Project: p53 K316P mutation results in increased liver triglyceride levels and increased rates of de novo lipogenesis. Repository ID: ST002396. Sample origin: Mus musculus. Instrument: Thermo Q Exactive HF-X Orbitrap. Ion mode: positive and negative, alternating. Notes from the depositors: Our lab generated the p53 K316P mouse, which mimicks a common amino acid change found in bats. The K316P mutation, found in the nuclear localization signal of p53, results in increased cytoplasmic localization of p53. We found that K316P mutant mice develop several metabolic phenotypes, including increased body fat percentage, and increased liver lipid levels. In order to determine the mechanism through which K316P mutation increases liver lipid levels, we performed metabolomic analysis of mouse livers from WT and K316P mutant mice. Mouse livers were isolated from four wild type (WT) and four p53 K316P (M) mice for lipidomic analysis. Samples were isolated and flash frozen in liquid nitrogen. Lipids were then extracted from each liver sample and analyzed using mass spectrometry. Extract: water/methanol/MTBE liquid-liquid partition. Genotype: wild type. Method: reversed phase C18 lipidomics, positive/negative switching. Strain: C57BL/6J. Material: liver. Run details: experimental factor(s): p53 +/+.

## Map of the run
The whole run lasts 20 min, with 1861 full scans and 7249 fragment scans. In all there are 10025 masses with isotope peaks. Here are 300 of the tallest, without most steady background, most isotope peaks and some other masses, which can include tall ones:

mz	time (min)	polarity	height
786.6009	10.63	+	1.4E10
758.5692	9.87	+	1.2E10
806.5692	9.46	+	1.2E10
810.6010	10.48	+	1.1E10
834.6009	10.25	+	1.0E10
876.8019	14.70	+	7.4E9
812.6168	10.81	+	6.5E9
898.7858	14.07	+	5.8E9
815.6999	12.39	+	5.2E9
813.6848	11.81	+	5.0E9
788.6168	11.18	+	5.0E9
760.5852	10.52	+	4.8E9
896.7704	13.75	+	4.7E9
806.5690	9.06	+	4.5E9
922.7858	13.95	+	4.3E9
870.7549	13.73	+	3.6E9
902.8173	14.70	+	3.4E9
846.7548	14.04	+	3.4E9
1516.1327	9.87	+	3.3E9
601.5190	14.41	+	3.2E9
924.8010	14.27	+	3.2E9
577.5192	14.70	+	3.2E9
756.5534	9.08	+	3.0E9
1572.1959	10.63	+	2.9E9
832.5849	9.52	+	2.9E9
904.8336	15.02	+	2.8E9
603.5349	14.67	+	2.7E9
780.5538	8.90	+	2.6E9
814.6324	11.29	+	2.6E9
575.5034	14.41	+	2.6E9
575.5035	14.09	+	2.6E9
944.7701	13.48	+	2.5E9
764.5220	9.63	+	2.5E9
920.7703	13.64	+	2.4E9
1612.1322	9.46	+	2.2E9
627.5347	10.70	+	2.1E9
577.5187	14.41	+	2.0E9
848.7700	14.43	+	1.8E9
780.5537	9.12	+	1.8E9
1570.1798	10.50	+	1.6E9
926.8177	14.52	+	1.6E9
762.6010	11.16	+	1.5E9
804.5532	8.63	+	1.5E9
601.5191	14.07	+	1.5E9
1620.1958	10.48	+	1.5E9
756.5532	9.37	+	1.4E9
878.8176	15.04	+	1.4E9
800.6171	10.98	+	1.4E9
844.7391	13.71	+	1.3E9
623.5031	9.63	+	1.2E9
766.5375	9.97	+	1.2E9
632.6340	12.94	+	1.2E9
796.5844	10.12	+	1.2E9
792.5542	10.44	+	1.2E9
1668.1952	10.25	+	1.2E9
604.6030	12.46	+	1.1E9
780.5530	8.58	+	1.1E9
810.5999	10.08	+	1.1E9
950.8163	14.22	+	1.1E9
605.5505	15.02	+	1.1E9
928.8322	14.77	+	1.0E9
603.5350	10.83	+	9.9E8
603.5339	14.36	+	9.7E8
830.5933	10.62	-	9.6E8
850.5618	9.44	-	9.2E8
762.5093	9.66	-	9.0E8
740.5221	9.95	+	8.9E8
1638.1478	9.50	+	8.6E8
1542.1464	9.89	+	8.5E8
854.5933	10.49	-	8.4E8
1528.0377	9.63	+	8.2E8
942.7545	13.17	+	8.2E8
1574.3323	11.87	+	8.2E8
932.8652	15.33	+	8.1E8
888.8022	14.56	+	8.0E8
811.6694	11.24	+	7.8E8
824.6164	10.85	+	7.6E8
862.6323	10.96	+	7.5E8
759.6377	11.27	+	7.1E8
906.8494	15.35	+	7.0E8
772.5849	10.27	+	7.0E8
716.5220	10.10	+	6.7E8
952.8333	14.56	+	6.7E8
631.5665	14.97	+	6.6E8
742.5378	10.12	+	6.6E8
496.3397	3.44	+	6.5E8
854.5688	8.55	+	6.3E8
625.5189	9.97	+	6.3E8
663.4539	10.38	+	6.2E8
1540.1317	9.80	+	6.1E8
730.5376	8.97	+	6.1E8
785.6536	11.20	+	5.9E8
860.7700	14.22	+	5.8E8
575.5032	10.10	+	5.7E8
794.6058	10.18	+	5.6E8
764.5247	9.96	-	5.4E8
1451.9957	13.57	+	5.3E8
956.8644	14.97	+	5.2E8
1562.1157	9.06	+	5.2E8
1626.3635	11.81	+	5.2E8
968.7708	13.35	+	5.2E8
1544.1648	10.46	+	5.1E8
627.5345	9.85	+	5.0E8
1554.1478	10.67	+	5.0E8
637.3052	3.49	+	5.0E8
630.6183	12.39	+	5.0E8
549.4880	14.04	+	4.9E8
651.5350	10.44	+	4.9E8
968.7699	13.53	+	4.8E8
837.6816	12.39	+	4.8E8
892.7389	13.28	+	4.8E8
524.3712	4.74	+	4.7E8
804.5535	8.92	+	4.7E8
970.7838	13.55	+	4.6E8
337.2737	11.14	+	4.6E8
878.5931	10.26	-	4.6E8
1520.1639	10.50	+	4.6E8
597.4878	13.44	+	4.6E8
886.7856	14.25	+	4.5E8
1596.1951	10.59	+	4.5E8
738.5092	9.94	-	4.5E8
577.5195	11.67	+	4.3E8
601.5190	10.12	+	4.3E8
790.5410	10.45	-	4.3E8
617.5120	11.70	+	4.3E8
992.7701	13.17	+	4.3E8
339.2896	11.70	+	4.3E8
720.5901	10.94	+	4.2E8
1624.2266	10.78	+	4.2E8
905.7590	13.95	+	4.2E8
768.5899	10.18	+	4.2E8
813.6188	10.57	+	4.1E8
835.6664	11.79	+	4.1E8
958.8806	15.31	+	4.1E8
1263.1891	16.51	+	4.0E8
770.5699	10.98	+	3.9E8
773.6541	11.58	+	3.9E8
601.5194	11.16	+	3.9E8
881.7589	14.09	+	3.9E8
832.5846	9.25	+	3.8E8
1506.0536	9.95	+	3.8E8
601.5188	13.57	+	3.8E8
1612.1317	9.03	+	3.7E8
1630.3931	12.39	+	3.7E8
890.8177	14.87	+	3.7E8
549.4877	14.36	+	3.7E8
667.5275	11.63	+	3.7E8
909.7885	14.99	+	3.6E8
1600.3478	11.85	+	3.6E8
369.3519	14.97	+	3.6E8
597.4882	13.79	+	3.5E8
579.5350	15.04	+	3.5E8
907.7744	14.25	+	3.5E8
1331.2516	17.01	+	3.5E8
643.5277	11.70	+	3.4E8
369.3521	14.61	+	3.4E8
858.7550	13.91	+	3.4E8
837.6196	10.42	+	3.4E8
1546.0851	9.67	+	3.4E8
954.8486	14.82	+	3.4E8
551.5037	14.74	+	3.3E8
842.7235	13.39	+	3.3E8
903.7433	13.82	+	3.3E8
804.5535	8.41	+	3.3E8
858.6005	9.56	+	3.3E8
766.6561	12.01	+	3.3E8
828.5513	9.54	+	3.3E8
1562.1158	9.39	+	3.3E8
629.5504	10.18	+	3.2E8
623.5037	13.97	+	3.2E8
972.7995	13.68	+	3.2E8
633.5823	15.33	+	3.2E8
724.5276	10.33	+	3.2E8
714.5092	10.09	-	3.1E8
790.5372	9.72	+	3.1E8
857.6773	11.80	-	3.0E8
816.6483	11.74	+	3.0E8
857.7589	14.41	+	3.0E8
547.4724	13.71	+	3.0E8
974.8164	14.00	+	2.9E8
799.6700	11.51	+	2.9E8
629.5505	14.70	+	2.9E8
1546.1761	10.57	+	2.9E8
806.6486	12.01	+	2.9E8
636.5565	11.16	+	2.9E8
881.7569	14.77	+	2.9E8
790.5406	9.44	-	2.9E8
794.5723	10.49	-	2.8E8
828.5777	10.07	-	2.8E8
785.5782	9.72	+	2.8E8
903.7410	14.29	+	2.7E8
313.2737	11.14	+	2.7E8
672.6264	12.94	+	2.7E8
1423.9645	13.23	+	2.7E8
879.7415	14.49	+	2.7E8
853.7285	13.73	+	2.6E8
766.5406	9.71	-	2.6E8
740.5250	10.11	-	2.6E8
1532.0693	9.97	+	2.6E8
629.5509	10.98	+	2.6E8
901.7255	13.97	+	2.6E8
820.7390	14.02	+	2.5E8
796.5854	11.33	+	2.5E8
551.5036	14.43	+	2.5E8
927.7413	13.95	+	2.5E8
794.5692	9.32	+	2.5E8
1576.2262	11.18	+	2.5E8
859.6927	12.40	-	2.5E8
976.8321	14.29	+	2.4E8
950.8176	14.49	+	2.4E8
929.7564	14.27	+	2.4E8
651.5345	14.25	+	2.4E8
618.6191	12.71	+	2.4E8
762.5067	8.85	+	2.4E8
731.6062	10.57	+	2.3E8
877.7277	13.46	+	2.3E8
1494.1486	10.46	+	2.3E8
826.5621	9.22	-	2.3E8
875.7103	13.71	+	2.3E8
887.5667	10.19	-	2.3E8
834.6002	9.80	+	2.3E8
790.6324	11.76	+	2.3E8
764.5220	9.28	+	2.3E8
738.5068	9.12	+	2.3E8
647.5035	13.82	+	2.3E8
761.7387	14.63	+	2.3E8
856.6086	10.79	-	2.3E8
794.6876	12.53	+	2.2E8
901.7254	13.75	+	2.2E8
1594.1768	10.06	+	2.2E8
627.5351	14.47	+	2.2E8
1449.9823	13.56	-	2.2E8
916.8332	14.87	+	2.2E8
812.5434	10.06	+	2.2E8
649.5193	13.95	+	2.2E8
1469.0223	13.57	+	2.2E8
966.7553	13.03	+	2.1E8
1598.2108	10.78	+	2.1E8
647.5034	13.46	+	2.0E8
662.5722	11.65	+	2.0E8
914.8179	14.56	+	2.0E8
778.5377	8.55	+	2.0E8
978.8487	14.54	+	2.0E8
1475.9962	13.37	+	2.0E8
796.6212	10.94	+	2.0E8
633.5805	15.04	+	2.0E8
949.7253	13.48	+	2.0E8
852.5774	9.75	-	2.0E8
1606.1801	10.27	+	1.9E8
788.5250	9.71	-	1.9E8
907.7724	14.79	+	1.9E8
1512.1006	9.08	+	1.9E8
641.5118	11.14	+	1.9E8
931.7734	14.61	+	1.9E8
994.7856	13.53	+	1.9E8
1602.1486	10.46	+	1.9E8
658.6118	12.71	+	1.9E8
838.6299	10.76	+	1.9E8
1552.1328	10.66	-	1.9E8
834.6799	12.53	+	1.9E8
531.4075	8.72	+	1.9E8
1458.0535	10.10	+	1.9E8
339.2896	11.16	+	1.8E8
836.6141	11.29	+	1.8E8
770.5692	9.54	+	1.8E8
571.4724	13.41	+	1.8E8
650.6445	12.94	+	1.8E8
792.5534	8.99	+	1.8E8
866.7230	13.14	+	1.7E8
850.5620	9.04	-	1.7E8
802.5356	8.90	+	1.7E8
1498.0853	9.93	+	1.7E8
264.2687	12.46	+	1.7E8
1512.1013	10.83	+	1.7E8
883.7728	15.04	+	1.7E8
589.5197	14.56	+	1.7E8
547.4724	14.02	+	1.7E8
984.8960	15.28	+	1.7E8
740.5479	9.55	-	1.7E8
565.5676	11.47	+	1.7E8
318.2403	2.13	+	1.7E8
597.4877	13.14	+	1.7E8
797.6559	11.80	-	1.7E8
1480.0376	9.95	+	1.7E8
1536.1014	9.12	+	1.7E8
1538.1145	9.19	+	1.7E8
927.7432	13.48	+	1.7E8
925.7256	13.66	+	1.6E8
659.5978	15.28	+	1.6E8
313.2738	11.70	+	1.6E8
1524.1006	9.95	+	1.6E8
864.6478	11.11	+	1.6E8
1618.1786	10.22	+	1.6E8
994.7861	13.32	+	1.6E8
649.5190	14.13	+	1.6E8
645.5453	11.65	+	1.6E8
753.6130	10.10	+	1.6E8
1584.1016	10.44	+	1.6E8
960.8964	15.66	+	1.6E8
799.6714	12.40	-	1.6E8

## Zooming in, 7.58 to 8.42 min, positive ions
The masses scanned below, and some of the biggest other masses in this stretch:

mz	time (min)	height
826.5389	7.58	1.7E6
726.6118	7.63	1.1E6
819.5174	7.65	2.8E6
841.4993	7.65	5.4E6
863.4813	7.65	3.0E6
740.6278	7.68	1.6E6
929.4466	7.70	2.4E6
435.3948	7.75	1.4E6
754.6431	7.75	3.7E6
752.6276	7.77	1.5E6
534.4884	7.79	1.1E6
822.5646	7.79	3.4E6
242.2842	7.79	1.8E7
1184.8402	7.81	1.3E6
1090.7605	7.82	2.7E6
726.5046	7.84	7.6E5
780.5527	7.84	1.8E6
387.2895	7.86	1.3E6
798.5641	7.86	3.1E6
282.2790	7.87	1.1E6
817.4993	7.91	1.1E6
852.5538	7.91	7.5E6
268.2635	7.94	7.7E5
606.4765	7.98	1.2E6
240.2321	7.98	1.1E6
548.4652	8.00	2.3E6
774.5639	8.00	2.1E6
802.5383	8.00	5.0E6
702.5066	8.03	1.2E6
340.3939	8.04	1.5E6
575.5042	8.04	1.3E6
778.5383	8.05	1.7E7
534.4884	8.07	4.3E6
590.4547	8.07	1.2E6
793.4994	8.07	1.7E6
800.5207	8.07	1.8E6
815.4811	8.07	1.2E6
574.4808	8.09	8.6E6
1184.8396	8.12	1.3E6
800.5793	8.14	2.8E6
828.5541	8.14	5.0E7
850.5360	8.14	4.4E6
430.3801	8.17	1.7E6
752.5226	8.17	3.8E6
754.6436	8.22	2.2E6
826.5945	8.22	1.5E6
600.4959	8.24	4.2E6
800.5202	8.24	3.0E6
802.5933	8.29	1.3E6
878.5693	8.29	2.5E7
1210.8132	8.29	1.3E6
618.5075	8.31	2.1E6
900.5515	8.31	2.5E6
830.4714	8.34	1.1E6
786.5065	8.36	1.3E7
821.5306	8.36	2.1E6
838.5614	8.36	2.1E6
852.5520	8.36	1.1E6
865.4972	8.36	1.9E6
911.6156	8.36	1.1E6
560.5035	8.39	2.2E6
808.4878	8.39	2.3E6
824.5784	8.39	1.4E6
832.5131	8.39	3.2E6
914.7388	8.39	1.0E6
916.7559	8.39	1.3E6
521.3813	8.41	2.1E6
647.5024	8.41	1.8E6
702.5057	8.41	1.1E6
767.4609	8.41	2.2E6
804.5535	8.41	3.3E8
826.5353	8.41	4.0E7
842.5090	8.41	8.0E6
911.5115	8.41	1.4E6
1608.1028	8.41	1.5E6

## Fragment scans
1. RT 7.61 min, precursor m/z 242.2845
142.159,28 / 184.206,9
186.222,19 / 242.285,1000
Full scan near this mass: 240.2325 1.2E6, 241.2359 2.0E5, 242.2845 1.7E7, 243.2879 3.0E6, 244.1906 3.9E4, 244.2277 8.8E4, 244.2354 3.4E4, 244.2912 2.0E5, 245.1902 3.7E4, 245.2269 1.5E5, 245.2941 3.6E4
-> [M]+ of C16H36N; probably Tetrabutylammonium, CCCC[N+](CCCC)(CCCC)CCCC or a near isomer. Confidence 0.88. Class: Organonitrogen compounds.
Candidates for C16H36N [M]+, with the chance of each: Tetrabutylammonium, CCCC[N+](CCCC)(CCCC)CCCC 48%; none of these 52%
Peak assignments: 142.159 C9H20N+; 184.206 C12H26N+ (loss of C4H10); 186.222 C12H28N+ (loss of C4H8); 242.285 precursor

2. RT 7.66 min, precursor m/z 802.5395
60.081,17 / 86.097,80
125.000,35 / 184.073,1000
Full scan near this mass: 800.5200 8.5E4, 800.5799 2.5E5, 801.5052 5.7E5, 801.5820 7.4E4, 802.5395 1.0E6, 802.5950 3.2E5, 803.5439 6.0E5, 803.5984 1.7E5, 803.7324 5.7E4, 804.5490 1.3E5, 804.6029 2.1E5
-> Likely formula C46H76NO8P ([M+H]+, ion C46H77NO8P+). Confidence 0.85.
Peak assignments: 86.097 C5H12N+; 184.073 C5H15NO4P+

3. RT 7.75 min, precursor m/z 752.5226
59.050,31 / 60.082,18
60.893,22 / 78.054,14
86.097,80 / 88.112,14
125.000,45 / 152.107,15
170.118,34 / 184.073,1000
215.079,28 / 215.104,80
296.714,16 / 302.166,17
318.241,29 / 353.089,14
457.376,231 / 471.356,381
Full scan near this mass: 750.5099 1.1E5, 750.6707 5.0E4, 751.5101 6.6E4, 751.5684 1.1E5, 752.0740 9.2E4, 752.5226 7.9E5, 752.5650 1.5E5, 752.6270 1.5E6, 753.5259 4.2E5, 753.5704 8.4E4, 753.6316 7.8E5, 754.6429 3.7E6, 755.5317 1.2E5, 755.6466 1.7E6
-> Likely formula C42H74NO8P ([M+H]+, ion C42H75NO8P+). Confidence 0.92.
Peak assignments: 86.097 C5H12N+; 125.000 C2H6O4P+; 184.073 C5H15NO4P+; 215.104 C7H20O5P+

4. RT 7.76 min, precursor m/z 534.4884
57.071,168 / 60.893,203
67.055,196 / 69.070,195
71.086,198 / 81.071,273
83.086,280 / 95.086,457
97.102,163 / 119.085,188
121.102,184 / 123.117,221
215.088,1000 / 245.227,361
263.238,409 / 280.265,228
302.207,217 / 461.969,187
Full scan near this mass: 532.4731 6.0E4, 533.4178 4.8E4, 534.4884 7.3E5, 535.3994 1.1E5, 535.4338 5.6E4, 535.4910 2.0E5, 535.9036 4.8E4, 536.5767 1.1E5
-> Small ions: 123.117 C9H15+, 121.102 C9H13+, 119.085 C9H11+, 97.102 C7H13+, 95.086 C7H11+, 83.086 C6H11+, 81.071 C6H9+, 71.086 C5H11+, 69.070 C5H9+, 67.055 C5H7+.

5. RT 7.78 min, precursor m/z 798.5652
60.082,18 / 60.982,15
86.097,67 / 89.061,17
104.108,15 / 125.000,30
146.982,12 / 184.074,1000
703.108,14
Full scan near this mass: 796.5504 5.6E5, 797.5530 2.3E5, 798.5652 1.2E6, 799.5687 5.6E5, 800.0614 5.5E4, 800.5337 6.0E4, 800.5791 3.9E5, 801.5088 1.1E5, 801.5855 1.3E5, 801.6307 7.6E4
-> Lipid PC 36:4;O (C44H80NO9P, [M+H]+); chains and positions are not fixed. Confidence 0.98.
Peak assignments: 86.097 C5H12N+; 184.074 C5H15NO4P+

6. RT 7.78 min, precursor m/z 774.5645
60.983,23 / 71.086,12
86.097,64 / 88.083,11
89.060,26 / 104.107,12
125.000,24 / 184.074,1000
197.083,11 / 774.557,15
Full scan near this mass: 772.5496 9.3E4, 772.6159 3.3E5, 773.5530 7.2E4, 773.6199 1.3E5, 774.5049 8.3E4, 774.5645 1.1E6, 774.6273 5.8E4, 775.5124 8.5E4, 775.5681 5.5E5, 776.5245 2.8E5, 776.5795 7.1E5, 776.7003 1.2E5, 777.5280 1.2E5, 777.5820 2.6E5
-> Probably PC 34:2;O, C42H80NO9P, as [M+H]+. Confidence 0.85.
Peak assignments: 86.097 C5H12N+; 184.074 C5H15NO4P+

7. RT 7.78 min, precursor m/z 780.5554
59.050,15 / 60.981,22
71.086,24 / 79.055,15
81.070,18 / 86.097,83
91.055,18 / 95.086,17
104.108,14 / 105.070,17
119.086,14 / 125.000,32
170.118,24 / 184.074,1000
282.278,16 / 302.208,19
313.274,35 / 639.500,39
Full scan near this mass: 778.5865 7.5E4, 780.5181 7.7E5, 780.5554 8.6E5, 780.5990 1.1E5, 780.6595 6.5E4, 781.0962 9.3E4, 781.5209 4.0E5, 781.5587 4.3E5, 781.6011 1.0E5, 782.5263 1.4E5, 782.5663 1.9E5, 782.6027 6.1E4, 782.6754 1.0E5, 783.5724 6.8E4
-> Likely formula C44H78NO8P ([M+H]+, ion C44H79NO8P+). Confidence 0.97. Class: Glycerophospholipids.
Peak assignments: 86.097 C5H12N+; 184.074 C5H15NO4P+

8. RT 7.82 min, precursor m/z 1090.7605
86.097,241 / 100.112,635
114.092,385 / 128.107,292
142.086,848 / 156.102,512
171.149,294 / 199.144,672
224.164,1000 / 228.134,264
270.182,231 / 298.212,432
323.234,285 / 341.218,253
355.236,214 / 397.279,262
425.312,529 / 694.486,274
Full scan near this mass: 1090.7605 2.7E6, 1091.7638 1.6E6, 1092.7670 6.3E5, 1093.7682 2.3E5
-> Likely formula C55H99N11O11 ([M+H]+, ion C55H100N11O11+). Confidence 0.78.
Candidates for C55H99N11O11 [M+H]+, with the chance of each: CCC1NC(=O)CN(C)C(=O)C(C(C)C)N(C)C(=O)C(CC(C)C)N(C)C(=O)C(CC(C)C)N(C)C(=O)C(C)NC(=O)C(C)NC(=O)C(CC(C)C)N(C)C(=O)C(C(C)C)NC(=O)C(CC(C)C)N(C)C(=O)CN(C)C1=O 17%; none of these 83%
Peak assignments: 86.097 C5H12N+; 100.112 C6H14N+; 114.092 C6H12NO+; 128.107 C7H14NO+; 142.086 C7H12NO2+; 156.102 C8H14NO2+; 171.149 C9H19N2O+; 199.144 C10H19N2O2+; 224.164 C11H20N4O+•; 228.134 C10H18N3O3+; 270.182 C13H24N3O3+; 298.212 C13H26N6O2+•; 323.234 C18H31N2O3+

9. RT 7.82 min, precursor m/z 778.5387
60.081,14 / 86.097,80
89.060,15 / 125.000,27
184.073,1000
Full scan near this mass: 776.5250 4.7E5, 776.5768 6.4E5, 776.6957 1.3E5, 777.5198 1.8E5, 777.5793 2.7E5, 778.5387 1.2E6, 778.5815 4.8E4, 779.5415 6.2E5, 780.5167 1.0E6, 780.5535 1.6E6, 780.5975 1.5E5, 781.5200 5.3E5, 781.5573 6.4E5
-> Fragments are those of a phosphatidylcholine. Mass fits PC 36:6, C44H76NO8P, as [M+H]+. Sum composition; the individual chains are not resolved.
Peak assignments: 86.097 C5H12N+; 184.073 C5H15NO4P+

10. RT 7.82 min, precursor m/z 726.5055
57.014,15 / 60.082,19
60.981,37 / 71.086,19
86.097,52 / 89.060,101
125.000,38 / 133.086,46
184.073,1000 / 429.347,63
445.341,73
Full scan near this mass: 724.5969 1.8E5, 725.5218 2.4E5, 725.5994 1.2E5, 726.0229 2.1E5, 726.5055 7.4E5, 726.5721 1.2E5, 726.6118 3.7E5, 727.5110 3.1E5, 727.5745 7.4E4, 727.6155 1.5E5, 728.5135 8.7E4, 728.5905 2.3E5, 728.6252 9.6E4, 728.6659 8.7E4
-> Level 3: PC 32:4 | C40H72NO8P | [M+H]+.
Peak assignments: 86.097 C5H12N+; 184.073 C5H15NO4P+

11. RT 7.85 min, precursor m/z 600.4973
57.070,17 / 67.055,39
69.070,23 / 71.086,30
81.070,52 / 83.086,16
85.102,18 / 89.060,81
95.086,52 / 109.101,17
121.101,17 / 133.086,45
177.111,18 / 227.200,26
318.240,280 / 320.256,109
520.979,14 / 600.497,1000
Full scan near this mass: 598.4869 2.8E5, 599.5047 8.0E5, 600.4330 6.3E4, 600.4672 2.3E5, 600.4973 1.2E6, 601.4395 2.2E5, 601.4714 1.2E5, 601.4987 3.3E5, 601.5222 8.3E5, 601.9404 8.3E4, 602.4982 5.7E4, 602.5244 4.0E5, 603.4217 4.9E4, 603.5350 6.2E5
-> Small ions: 121.101 C9H13+, 109.101 C8H13+, 95.086 C7H11+, 89.060 C4H9O2+, 85.102 C6H13+, 83.086 C6H11+, 81.070 C6H9+, 71.086 C5H11+, 69.070 C5H9+, 67.055 C5H7+, 57.070 C4H9+. Commonly read as 89.060 (polyethylene glycol unit), though other structures fit.

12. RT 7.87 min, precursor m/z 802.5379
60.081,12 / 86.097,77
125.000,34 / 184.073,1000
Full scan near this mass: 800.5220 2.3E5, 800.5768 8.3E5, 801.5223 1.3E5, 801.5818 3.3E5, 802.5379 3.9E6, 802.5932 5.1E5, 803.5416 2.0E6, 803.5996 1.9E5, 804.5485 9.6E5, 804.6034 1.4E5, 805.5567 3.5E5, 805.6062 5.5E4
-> Likely formula C46H76NO8P ([M+H]+, ion C46H77NO8P+). Confidence 0.85.
Peak assignments: 86.097 C5H12N+; 184.073 C5H15NO4P+

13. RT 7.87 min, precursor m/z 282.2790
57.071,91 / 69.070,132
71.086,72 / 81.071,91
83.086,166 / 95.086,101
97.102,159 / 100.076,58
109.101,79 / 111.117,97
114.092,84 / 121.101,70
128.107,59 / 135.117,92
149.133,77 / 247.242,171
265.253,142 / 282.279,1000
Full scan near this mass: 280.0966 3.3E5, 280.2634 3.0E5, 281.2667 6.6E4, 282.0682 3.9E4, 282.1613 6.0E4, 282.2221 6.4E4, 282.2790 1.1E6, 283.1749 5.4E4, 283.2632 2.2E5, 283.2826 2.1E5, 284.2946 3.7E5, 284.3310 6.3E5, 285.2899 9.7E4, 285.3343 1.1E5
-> A weak lead: FA 18:1 amide, C18H35NO, [M+H]+. Confidence 0.62.
Peak assignments: 57.071 C4H9+; 69.070 C5H9+; 71.086 C5H11+; 81.071 C6H9+; 83.086 C6H11+; 95.086 C7H11+; 97.102 C7H13+; 100.076 C5H10NO+; 109.101 C8H13+; 111.117 C8H15+; 114.092 C6H12NO+; 121.101 C9H13+; 128.107 C7H14NO+; 135.117 C10H15+; 149.133 C11H17+; 247.242 C18H31+ (loss of H2O + NH3); 265.253 C18H33O+ (loss of NH3); 282.279 precursor

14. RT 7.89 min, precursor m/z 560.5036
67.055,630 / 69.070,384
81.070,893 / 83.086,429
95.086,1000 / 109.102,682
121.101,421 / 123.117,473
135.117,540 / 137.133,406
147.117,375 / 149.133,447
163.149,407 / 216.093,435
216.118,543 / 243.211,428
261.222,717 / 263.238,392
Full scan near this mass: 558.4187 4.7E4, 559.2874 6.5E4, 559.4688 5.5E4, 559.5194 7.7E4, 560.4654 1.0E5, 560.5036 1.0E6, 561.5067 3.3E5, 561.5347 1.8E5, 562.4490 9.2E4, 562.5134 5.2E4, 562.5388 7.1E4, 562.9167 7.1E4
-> The ion is C36H66NO3+. Confidence 0.94.
Peak assignments: 67.055 C5H7+; 69.070 C5H9+; 81.070 C6H9+; 83.086 C6H11+; 95.086 C7H11+; 109.102 C8H13+; 121.101 C9H13+; 123.117 C9H15+; 135.117 C10H15+; 137.133 C10H17+; 147.117 C11H15+; 149.133 C11H17+; 163.149 C12H19+; 243.211 C18H27+; 261.222 C18H29O+; 263.238 C18H31O+

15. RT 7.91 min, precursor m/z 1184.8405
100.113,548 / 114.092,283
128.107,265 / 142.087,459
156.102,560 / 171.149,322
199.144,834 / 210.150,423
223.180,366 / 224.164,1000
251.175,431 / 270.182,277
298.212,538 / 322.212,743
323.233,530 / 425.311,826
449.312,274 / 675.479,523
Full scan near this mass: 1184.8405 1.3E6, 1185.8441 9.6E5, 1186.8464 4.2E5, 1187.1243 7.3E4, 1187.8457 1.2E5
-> [M+H]+ of C62H109N11O11; a weak lead is CC=CCC(C)C=C1C(=O)NC(CC)C(=O)N(C)CC(=O)N(C)C(CC(C)C)C(=O)NC(C(C)C)C(=O)N(C)C(CC(C)C)C(=O)NC(C)C(=O)NC(C)C(=O)N(C)C(CC(C)C)C(=O)N(C)C(CC(C)C)C(=O)N(C)C(C(C)C)C(=O)N1C or something close to it. Confidence 0.52.
Candidates, with the chance of each: CC=CCC(C)C=C1C(=O)NC(CC)C(=O)N(C)CC(=O)N(C)C(CC(C)C)C(=O)NC(C(C)C)C(=O)N(C)C(CC(C)C)C(=O)NC(C)C(=O)NC(C)C(=O)N(C)C(CC(C)C)C(=O)N(C)C(CC(C)C)C(=O)N(C)C(C(C)C)C(=O)N1C as [M+H]+ 21%; CC=CCC(C)C1CC(C)C2C(=O)N(C)C1C(=O)NC(CC)C(=O)N(C)CC(=O)N(C)C(CC(C)C)C(=O)NC(C(C)C)C(=O)N(C)C(CC(C)C)C(=O)NC(C)C(=O)NC(C)C(=O)N(C)C(CC(C)C)C(=O)N(C)C(CC(C)C)C(=O)N2C as [M+H]+ 5%; Isocyclosporin A, CC=CCC(C)C1OC(=O)C(C(C)C)N(C)C(=O)C(CC(C)C)N(C)C(=O)C(CC(C)C)N(C)C(=O)C(C)NC(=O)C(C)NC(=O)C(CC(C)C)N(C)C(=O)C(C(C)C)NC(=O)C(CC(C)C)N(C)C(=O)CN(C)C(=O)C(CC)NC(=O)C1NC as [M+H-H2O]+ 3%; none of these 71%
Peak assignments: 100.113 C6H14N+; 114.092 C6H12NO+; 128.107 C7H14NO+; 142.087 C7H12NO2+; 156.102 C8H14NO2+; 171.149 C9H19N2O+; 199.144 C10H19N2O2+; 210.150 C12H20NO2+; 223.180 C13H23N2O+; 224.164 C13H22NO2+; 270.182 C13H24N3O3+; 298.212 C11H24N9O+; 323.233 C18H31N2O3+

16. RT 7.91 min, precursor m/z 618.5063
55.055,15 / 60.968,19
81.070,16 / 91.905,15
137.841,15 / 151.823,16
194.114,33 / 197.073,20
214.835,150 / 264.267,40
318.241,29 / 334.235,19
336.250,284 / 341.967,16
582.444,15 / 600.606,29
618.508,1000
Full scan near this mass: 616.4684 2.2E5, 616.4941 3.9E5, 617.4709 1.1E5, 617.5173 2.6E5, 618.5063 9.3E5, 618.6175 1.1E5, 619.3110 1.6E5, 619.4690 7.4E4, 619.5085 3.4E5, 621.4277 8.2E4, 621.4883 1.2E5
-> Small ions: 81.070 C6H9+, 55.055 C4H7+.

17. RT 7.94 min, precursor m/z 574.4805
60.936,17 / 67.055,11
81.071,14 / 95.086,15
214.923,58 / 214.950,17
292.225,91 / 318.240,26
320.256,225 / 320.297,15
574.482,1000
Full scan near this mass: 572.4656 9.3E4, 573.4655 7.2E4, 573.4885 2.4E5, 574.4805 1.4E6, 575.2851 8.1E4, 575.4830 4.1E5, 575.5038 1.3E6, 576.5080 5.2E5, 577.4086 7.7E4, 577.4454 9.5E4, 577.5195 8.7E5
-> Small ions: 95.086 C7H11+, 81.071 C6H9+. Candidate ion formulas, none certain: C34H65NNaO4+ 0.18.

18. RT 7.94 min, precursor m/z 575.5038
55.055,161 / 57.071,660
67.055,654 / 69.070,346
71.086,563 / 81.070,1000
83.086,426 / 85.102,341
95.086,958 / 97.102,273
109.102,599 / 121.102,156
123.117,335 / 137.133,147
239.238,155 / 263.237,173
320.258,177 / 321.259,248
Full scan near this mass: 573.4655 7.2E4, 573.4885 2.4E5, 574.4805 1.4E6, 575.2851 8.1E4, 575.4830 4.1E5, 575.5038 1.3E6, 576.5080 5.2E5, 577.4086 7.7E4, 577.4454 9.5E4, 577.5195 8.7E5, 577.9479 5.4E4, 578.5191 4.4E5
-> The ion is C37H67O4+. Confidence 1.00.
Peak assignments: 55.055 C4H7+; 57.071 C4H9+; 67.055 C5H7+; 69.070 C5H9+; 71.086 C5H11+; 81.070 C6H9+; 83.086 C6H11+; 85.102 C6H13+; 95.086 C7H11+; 97.102 C7H13+; 109.102 C8H13+; 121.102 C9H13+; 123.117 C9H15+; 137.133 C10H17+; 239.238 C16H31O+; 263.237 C18H31O+

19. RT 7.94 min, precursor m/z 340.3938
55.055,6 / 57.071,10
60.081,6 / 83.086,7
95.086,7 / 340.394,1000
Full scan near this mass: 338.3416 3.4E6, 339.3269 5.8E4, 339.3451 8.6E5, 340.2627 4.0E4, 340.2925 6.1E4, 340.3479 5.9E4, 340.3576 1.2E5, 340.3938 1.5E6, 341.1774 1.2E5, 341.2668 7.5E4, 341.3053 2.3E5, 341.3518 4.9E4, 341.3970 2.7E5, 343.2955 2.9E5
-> Tentative composition C23H50N+. Confidence 0.84.
Peak assignments: 55.055 C4H7+; 57.071 C4H9+; 60.081 C3H10N+; 83.086 C6H11+; 340.394 precursor

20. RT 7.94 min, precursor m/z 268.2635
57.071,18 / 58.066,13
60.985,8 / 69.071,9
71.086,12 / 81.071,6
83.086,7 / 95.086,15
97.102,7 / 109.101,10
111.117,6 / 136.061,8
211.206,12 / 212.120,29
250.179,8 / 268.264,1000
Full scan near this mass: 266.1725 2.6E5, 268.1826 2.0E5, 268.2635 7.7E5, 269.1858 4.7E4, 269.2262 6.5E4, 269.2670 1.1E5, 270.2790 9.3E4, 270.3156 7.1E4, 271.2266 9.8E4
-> The ion is C17H34NO+. Confidence 1.00.
Peak assignments: 57.071 C4H9+; 58.066 C3H8N+; 69.071 C5H9+; 71.086 C5H11+; 81.071 C6H9+; 83.086 C6H11+; 95.086 C7H11+; 97.102 C7H13+; 109.101 C8H13+; 111.117 C8H15+; 211.206 C14H27O+ (loss of C3H7N); 268.264 precursor

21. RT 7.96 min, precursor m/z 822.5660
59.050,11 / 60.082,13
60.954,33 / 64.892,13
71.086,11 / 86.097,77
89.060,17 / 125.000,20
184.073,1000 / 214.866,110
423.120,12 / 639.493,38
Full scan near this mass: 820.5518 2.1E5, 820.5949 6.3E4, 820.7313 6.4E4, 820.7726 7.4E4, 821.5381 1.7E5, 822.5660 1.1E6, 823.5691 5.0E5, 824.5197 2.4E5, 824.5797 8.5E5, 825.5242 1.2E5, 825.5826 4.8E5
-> Likely formula C46H80NO9P ([M+H]+, ion C46H81NO9P+). Confidence 0.88. Class: Glycerophospholipids.
Peak assignments: 86.097 C5H12N+; 184.073 C5H15NO4P+

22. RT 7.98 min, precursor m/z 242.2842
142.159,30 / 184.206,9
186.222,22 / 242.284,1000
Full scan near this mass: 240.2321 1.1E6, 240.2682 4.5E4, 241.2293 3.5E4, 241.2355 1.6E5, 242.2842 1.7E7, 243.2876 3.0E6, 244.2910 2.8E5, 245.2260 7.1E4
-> [M]+ of C16H36N; probably Tetrabutylammonium, CCCC[N+](CCCC)(CCCC)CCCC or a near isomer. Confidence 0.88.
Candidates for C16H36N [M]+, with the chance of each: Tetrabutylammonium, CCCC[N+](CCCC)(CCCC)CCCC 48%; none of these 52%
Peak assignments: 142.159 C9H20N+; 184.206 C12H26N+ (loss of C4H10); 186.222 C12H28N+ (loss of C4H8); 242.284 precursor

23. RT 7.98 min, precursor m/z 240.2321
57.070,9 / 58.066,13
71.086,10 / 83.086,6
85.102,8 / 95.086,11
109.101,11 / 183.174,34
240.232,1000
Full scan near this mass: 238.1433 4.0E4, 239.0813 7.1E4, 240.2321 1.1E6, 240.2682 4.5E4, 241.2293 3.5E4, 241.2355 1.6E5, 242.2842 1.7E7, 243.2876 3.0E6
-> The ion is C15H30NO+. Confidence 1.00.
Peak assignments: 57.070 C4H9+; 58.066 C3H8N+; 71.086 C5H11+; 83.086 C6H11+; 85.102 C6H13+; 95.086 C7H11+; 109.101 C8H13+; 183.174 C12H23O+ (loss of C3H7N); 240.232 precursor

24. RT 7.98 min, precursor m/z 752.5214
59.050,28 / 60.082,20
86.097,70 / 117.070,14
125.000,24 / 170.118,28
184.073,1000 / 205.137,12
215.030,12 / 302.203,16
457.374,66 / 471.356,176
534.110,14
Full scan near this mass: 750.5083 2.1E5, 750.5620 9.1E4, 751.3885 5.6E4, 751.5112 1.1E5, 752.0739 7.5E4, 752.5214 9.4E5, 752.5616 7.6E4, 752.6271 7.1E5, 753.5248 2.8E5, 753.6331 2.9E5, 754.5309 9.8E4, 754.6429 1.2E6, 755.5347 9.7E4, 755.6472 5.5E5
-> Lipid: PC 34:5 (C42H74NO8P, [M+H]+).
Peak assignments: 86.097 C5H12N+; 184.073 C5H15NO4P+

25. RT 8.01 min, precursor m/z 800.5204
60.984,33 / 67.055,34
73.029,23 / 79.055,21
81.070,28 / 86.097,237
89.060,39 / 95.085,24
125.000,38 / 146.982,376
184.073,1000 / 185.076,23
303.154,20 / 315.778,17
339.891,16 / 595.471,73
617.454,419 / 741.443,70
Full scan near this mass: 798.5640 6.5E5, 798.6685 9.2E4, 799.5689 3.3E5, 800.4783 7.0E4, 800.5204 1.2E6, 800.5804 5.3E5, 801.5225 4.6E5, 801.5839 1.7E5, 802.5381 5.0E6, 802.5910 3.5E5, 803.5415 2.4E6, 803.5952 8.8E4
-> The ion is C44H76NNaO8P+. Confidence 0.98.
Peak assignments: 86.097 C5H12N+; 146.982 C2H5NaO4P+

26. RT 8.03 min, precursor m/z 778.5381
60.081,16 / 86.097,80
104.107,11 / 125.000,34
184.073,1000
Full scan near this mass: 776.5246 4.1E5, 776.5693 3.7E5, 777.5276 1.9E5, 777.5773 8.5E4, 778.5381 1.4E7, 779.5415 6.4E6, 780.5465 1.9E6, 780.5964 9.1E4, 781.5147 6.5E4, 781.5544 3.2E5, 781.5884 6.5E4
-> [M+H]+ of PC 36:6, C44H76NO8P (rule-based lipid annotation). Sum composition; the individual chains are not resolved.
Peak assignments: 86.097 C5H12N+; 184.073 C5H15NO4P+

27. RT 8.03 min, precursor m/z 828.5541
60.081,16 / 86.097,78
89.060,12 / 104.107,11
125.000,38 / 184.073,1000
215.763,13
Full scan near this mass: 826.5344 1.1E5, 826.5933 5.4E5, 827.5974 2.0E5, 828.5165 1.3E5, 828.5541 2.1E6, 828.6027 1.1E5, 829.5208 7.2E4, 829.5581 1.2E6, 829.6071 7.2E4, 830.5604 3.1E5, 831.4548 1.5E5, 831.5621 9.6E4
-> phosphatidylcholine; PC 40:9; C48H78NO8P; [M+H]+. Only the total of carbons and double bonds is known.
Peak assignments: 86.097 C5H12N+; 184.073 C5H15NO4P+

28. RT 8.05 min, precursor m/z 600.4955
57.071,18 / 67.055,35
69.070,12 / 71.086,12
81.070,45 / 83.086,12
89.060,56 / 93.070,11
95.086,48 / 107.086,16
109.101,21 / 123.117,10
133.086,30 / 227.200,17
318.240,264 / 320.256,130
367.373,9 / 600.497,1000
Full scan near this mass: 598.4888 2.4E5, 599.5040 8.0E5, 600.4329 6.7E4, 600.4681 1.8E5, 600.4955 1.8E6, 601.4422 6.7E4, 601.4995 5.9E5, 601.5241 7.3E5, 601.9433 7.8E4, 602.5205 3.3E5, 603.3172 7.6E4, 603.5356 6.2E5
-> Small ions: 109.101 C8H13+, 107.086 C8H11+, 95.086 C7H11+, 89.060 C4H9O2+, 81.070 C6H9+, 67.055 C5H7+, 57.071 C4H9+. Commonly read as 89.060 (polyethylene glycol unit), though other structures fit.

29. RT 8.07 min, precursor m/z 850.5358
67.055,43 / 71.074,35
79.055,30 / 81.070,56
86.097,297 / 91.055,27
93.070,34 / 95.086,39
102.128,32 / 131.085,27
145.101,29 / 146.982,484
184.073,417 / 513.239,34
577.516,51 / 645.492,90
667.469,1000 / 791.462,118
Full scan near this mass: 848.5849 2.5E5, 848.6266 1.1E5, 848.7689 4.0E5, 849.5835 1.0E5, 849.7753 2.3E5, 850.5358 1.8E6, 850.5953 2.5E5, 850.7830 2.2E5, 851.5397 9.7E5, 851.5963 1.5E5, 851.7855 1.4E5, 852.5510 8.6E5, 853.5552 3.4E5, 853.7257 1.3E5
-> Comes out with scan 27, and together they fit one molecule, C48H78NO8P, as [M+H]+ there and [M+Na]+ here. The ion is then C48H78NNaO8P+.
Peak assignments: 67.055 C5H7+; 81.070 C6H9+; 86.097 C5H12N+; 146.982 C2H5NaO4P+; 577.516 C35H70NaO4+; 791.462 C45H69NaO8P+ (loss of C3H9N)

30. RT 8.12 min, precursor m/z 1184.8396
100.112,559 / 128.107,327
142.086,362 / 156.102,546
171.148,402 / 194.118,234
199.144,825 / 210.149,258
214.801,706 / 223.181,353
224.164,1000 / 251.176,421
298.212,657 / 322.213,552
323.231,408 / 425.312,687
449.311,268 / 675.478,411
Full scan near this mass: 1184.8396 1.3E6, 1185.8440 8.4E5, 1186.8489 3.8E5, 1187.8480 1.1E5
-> [M+H]+ of C62H109N11O11; a weak lead is CC=CCC(C)C=C1C(=O)NC(CC)C(=O)N(C)CC(=O)N(C)C(CC(C)C)C(=O)NC(C(C)C)C(=O)N(C)C(CC(C)C)C(=O)NC(C)C(=O)NC(C)C(=O)N(C)C(CC(C)C)C(=O)N(C)C(CC(C)C)C(=O)N(C)C(C(C)C)C(=O)N1C or something close to it. Confidence 0.52.
Candidates, with the chance of each: CC=CCC(C)C=C1C(=O)NC(CC)C(=O)N(C)CC(=O)N(C)C(CC(C)C)C(=O)NC(C(C)C)C(=O)N(C)C(CC(C)C)C(=O)NC(C)C(=O)NC(C)C(=O)N(C)C(CC(C)C)C(=O)N(C)C(CC(C)C)C(=O)N(C)C(C(C)C)C(=O)N1C as [M+H]+ 21%; CC=CCC(C)C1CC(C)C2C(=O)N(C)C1C(=O)NC(CC)C(=O)N(C)CC(=O)N(C)C(CC(C)C)C(=O)NC(C(C)C)C(=O)N(C)C(CC(C)C)C(=O)NC(C)C(=O)NC(C)C(=O)N(C)C(CC(C)C)C(=O)N(C)C(CC(C)C)C(=O)N2C as [M+H]+ 5%; Isocyclosporin A, CC=CCC(C)C1OC(=O)C(C(C)C)N(C)C(=O)C(CC(C)C)N(C)C(=O)C(CC(C)C)N(C)C(=O)C(C)NC(=O)C(C)NC(=O)C(CC(C)C)N(C)C(=O)C(C(C)C)NC(=O)C(CC(C)C)N(C)C(=O)CN(C)C(=O)C(CC)NC(=O)C1NC as [M+H-H2O]+ 3%; none of these 71%
Peak assignments: 100.112 C6H14N+; 128.107 C7H14NO+; 142.086 C7H12NO2+; 156.102 C8H14NO2+; 194.118 C11H16NO2+; 199.144 C10H19N2O2+; 210.149 C12H20NO2+; 223.181 C13H23N2O+; 224.164 C13H22NO2+; 251.176 C14H23N2O2+; 322.213 C17H28N3O3+

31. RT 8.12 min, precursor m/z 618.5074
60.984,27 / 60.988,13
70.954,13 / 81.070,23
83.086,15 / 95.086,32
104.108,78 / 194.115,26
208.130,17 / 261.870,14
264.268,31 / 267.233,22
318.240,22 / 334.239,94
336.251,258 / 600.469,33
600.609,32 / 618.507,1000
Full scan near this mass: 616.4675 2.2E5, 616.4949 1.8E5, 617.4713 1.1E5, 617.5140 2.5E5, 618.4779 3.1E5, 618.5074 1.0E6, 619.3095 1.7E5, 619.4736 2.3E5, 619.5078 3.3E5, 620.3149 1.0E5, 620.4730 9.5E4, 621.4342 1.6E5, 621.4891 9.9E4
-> Small ions: 104.108 C5H14NO+, 95.086 C7H11+, 83.086 C6H11+, 81.070 C6H9+. Commonly read as 104.108 (choline), though other structures fit.

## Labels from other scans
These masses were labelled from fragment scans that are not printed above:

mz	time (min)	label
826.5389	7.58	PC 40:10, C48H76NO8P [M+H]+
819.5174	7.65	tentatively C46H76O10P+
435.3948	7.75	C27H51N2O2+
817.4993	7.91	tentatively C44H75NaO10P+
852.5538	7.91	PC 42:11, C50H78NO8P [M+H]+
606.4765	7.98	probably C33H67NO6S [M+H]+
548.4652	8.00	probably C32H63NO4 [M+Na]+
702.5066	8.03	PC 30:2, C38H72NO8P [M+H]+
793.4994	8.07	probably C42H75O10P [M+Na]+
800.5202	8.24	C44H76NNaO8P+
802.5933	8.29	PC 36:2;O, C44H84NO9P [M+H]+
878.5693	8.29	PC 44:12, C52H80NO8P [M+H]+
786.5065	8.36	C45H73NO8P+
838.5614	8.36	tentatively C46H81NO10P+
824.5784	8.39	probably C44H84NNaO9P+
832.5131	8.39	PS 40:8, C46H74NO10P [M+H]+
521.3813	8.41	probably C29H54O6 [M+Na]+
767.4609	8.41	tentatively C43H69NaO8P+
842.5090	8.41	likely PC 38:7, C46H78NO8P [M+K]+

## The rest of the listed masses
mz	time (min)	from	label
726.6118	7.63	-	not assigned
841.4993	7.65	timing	probably [M+Na]+ of the molecule that gives 819.5174 (tentatively C46H75O10P)
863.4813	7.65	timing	probably [M+2Na-H]+ of the molecule that gives 819.5174 (tentatively C46H75O10P)
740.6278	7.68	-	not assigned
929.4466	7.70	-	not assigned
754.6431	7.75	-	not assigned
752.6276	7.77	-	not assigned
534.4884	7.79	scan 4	not assigned
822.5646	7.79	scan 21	probably C46H80NO9P [M+H]+
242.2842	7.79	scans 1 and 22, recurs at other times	likely Tetrabutylammonium or an isomer, C16H36N [M]+, usually a lab contaminant (perhaps background, or a peak's tail)
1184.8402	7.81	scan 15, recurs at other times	tentatively CC=CCC(C)C=C1C(=O)NC(CC)C(=O)N(C)CC(=O)N(C)C(CC(C)C)C(=O)NC(C(C)C)C(=O)N(C)C(CC(C)C)C(=O)NC(C)C(=O)NC(C)C(=O)N(C)C(CC(C)C)C(=O)N(C)C(CC(C)C)C(=O)N(C)C(C(C)C)C(=O)N1C or an isomer, C62H109N11O11 [M+H]+ (perhaps background, or a peak's tail)
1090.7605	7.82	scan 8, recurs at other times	probably C55H99N11O11 [M+H]+ (perhaps background, or a peak's tail)
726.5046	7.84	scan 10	PC 32:4, C40H72NO8P [M+H]+
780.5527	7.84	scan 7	probably C44H78NO8P [M+H]+
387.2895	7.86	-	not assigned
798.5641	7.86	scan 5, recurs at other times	PC 36:4;O, C44H80NO9P [M+H]+ (perhaps background, or a peak's tail)
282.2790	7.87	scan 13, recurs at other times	tentatively FA 18:1 amide, C18H35NO [M+H]+, usually a lab contaminant (perhaps background, or a peak's tail)
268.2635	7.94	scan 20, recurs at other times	C17H34NO+ (perhaps background, or a peak's tail)
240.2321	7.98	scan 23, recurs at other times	C15H30NO+ (perhaps background, or a peak's tail)
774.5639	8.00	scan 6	likely PC 34:2;O, C42H80NO9P [M+H]+
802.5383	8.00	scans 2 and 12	probably C46H76NO8P [M+H]+
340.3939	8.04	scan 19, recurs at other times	tentatively C23H50N+ (perhaps background, or a peak's tail)
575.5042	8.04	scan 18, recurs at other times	C37H67O4+ (perhaps background, or a peak's tail)
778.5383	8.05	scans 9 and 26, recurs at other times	PC 36:6, C44H76NO8P [M+H]+ (perhaps background, or a peak's tail)
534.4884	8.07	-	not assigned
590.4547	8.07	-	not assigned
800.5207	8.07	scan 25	C44H76NNaO8P+
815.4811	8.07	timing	probably [M+2Na-H]+ of the molecule that gives 793.4994 (C42H75O10P)
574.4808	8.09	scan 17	not assigned
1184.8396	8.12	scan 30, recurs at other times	tentatively CC=CCC(C)C=C1C(=O)NC(CC)C(=O)N(C)CC(=O)N(C)C(CC(C)C)C(=O)NC(C(C)C)C(=O)N(C)C(CC(C)C)C(=O)NC(C)C(=O)NC(C)C(=O)N(C)C(CC(C)C)C(=O)N(C)C(CC(C)C)C(=O)N(C)C(C(C)C)C(=O)N1C or an isomer, C62H109N11O11 [M+H]+ (perhaps background, or a peak's tail)
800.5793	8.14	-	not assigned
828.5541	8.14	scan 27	PC 40:9, C48H78NO8P [M+H]+
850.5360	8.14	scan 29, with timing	probably [M+Na]+ of the molecule that gives 828.5541 (PC 40:9)
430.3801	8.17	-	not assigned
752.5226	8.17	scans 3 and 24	PC 34:5, C42H74NO8P [M+H]+
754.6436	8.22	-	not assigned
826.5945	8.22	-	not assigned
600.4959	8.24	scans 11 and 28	not assigned
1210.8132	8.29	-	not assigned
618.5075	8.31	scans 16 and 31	not assigned
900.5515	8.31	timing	probably [M+Na]+ of the molecule that gives 878.5693 (PC 44:12)
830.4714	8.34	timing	probably [M+2Na-H]+ of the molecule that gives 786.5065 (C45H72NO8P)
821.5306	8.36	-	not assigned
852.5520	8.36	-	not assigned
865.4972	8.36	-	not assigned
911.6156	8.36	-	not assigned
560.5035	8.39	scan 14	C36H66NO3+
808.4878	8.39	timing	probably [M+Na]+ of the molecule that gives 786.5065 (C45H72NO8P)
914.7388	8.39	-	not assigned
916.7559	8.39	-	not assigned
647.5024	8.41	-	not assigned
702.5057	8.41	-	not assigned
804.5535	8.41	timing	probably [M+H]+ of the molecule that gives 842.5090 (likely PC 38:7)
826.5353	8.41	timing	probably [M+Na]+ of the molecule that gives 842.5090 (likely PC 38:7)
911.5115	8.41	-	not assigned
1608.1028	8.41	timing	probably [2M+H]+ of the molecule that gives 842.5090 (likely PC 38:7)

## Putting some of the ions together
- At 7.65 min, 3 masses probably come from one molecule, C46H75O10P: 819.5174 [M+H]+, 841.4993 [M+Na]+ and 863.4813 [M+2Na-H]+.
- At 8.07 min, 2 masses probably come from one molecule, C42H75O10P: 793.4994 [M+Na]+ and 815.4811 [M+2Na-H]+.
- At 8.14 min, 2 masses probably come from one molecule, PC 40:9 (C48H78NO8P): 828.5541 [M+H]+ and 850.5360 [M+Na]+.
- At 8.29 min, 2 masses probably come from one molecule, PC 44:12 (C52H80NO8P): 878.5693 [M+H]+ and 900.5515 [M+Na]+.
- At 8.36 min, 3 masses probably come from one molecule, C45H72NO8P: 786.5065 [M+H]+, 808.4878 [M+Na]+ and 830.4714 [M+2Na-H]+.
- At 8.41 min, 4 masses probably come from one molecule, likely PC 38:7 (C46H78NO8P): 842.5090 [M+K]+, 804.5535 [M+H]+, 826.5353 [M+Na]+ and 1608.1028 [2M+H]+.